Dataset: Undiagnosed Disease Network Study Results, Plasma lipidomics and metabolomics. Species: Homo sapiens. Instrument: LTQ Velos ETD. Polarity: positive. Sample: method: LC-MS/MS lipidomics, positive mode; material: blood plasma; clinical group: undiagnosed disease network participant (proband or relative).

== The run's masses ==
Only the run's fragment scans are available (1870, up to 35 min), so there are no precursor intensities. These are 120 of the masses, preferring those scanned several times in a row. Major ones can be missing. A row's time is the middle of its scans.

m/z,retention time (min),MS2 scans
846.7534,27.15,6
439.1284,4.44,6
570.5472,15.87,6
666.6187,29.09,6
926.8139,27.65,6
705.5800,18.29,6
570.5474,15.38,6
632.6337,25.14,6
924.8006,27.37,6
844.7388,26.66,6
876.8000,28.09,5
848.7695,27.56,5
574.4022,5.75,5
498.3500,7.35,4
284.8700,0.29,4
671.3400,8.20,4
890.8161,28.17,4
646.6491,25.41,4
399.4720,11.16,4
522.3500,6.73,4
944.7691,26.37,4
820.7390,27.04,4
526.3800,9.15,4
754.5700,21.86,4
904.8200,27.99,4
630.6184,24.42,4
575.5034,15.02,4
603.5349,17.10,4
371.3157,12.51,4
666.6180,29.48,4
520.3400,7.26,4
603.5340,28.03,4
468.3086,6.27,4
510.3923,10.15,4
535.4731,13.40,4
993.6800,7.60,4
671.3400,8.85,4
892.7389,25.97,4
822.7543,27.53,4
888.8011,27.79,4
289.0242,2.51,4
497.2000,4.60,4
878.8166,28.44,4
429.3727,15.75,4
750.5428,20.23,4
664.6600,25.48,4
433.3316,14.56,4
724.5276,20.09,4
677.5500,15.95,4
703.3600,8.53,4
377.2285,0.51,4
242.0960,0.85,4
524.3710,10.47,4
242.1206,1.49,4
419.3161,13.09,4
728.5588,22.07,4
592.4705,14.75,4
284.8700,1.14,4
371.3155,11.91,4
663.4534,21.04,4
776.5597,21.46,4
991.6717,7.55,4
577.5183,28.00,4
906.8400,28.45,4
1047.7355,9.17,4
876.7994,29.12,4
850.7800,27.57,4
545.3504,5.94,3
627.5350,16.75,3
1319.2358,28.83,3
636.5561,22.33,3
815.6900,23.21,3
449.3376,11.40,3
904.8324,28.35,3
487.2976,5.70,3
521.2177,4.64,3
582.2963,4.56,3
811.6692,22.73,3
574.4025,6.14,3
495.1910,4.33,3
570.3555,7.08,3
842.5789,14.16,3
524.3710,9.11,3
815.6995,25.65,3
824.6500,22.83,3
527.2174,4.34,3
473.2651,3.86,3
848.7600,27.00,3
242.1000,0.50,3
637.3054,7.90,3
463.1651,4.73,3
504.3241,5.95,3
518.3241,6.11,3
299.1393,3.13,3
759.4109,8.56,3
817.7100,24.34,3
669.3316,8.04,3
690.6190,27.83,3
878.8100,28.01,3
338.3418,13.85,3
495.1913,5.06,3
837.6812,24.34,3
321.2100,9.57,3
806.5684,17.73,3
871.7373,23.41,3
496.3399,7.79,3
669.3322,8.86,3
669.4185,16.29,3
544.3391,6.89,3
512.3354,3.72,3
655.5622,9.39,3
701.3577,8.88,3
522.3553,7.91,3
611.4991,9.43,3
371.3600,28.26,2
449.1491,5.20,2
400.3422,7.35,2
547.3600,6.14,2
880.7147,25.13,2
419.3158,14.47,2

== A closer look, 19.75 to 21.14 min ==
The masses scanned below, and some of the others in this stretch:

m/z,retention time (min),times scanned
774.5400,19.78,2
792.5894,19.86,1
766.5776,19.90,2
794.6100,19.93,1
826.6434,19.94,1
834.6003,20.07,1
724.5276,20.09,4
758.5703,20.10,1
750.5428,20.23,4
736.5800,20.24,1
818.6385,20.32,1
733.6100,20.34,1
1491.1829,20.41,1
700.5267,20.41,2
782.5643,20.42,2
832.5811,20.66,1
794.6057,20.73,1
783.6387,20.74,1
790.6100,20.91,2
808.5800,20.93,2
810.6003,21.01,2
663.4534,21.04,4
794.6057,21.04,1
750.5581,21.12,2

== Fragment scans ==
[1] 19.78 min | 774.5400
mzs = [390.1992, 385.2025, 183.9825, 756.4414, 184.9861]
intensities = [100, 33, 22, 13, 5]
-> Composition C45H77NO7P+; not identified further. This scan alone may not settle the call.

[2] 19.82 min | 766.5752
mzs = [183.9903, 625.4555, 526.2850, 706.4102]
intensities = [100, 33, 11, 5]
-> Composition C44H81NO7P+; not identified further. This scan alone may not settle the call.

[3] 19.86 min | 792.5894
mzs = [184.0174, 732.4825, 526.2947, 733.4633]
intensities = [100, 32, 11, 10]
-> Ion formula probably C46H83NO7P+. This scan alone may not settle the call.

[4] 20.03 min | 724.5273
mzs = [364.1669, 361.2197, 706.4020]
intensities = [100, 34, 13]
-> Ion formula probably C41H75NO7P+. Likely class: Glycerophospholipids. This scan alone may not settle the call.
Assigned peaks:
- 364.1669: C19H27NO4P+

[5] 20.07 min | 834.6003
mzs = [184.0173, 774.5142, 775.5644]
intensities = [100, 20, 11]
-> Ion formula probably C48H85NO8P+. This scan alone may not settle the call.

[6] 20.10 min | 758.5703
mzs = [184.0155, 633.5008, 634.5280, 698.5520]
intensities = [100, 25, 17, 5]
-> Ion formula probably C42H81NO8P+. This scan alone may not settle the call.
Assigned peaks:
- 633.5008: C39H70O4P+
- 184.0155: C7H7NO3P+

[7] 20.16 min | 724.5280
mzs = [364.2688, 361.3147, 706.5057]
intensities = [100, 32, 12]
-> Ion formula probably C41H75NO7P+. This scan alone may not settle the call.

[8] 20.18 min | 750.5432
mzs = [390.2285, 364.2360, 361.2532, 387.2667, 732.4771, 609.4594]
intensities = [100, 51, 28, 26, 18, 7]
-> Ion formula probably C43H77NO7P+.

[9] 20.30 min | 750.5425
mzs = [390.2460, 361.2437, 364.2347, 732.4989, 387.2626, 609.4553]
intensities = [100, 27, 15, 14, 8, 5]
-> Ion formula probably C43H77NO7P+. This scan alone may not settle the call.

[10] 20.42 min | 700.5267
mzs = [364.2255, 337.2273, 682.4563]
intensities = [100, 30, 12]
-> Ion formula probably C39H75NO7P+. This scan alone may not settle the call.
Assigned peaks:
- 364.2255: C17H35NO5P+

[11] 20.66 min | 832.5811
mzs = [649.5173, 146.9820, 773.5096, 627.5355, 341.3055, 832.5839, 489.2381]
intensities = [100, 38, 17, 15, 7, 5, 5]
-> Tentatively the lipid PC 38:4 (C46H84NO8P, [M+Na]+).
Assigned peaks:
- 832.5839: precursor
- 773.5096: C43H75NaO8P+
- 627.5355: C41H71O4+
- 489.2381: C25H39NaO6P+
- 341.3055: C21H41O3+
- 146.9820: C2H5NaO4P+

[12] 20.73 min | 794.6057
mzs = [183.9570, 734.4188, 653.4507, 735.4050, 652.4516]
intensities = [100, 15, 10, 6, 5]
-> Ion formula probably C46H85NO7P+. This scan alone may not settle the call.

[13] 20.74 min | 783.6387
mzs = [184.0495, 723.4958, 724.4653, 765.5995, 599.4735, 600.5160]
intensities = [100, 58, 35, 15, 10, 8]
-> Ion formula probably C45H88N2O6P+. This scan alone may not settle the call.

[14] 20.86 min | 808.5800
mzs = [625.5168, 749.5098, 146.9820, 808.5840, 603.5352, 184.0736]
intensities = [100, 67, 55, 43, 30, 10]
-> Ion formula probably C44H84NNaO8P+. Likely class: Glycerophospholipids.
Assigned peaks:
- 808.5840: precursor
- 749.5098: C41H75NaO8P+
- 603.5352: C39H71O4+
- 146.9820: C2H5NaO4P+

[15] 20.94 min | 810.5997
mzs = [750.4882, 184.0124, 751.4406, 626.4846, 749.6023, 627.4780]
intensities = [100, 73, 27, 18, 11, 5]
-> Ion formula probably C46H85NO8P+. Some main peaks are unassigned, so the spectrum may be mixed.

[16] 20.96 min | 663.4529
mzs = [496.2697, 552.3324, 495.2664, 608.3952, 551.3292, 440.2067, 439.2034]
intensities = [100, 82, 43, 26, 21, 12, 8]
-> [M+H]+ of C42H63O4P, probably Tris(2,4-di-tert-butylphenyl)phosphate, CC(C)(C)c1ccc(OP(=O)(Oc2ccc(C(C)(C)C)cc2C(C)(C)C)Oc2ccc(C(C)(C)C)cc2C(C)(C)C)c(C(C)(C)C)c1.

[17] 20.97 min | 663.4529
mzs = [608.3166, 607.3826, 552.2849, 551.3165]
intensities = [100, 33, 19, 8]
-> Composition C42H64O4P+; not identified further. This scan alone may not settle the call. Some main peaks are unassigned, so the spectrum may be mixed.

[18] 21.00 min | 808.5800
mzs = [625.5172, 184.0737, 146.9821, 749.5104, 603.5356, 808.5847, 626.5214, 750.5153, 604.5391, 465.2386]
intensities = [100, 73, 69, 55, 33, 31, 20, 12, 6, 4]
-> Composition C44H84NNaO8P+; not identified further. Likely class: Glycerophospholipids.
Assigned peaks:
- 808.5847: precursor
- 749.5104: C41H75NaO8P+
- 603.5356: C39H71O4+
- 465.2386: C23H39NaO6P+
- 146.9821: C2H5NaO4P+

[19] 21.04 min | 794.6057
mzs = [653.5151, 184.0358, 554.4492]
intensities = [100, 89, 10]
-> Ion C46H85NO7P+, likely [M+H]+ of C46H84NO7P; structure open. This scan alone may not settle the call.
Assigned peaks:
- 653.5151: C38H72NO5P+•

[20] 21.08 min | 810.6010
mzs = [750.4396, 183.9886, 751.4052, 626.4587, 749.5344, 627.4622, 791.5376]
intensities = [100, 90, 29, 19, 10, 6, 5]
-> Ion formula probably C46H85NO8P+. This scan alone may not settle the call. Some main peaks are unassigned, so the spectrum may be mixed.

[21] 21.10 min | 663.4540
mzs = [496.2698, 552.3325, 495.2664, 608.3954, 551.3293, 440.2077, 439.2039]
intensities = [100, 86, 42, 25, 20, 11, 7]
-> [M+H]+ of C42H63O4P, probably Tris(2,4-di-tert-butylphenyl)phosphate, CC(C)(C)c1ccc(OP(=O)(Oc2ccc(C(C)(C)C)cc2C(C)(C)C)Oc2ccc(C(C)(C)C)cc2C(C)(C)C)c(C(C)(C)C)c1.

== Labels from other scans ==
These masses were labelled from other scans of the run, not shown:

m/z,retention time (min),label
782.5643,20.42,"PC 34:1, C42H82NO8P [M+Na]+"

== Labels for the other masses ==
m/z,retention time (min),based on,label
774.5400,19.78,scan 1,probably C45H77NO7P+
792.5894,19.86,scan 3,tentatively C46H83NO7P+
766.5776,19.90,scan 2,probably C44H81NO7P+
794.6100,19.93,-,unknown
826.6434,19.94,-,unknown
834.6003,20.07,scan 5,tentatively C48H85NO8P+
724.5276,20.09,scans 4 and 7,tentatively C41H75NO7P+
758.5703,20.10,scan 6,tentatively C42H81NO8P+
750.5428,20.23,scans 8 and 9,tentatively C43H77NO7P+
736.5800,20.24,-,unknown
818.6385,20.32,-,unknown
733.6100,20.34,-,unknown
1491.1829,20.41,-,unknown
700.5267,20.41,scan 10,tentatively C39H75NO7P+
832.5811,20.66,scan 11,"tentatively PC 38:4, C46H84NO8P [M+Na]+"
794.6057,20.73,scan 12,tentatively C46H85NO7P+
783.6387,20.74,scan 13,tentatively C45H88N2O6P+
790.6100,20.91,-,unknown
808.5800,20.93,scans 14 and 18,tentatively C44H84NNaO8P+
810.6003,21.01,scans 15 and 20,tentatively C46H85NO8P+ (the spectrum may be mixed)
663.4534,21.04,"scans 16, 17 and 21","likely Tris(2,4-di-tert-butylphenyl)phosphate, C42H63O4P [M+H]+, usually a lab contaminant"
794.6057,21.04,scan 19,probably C46H84NO7P [M+H]+
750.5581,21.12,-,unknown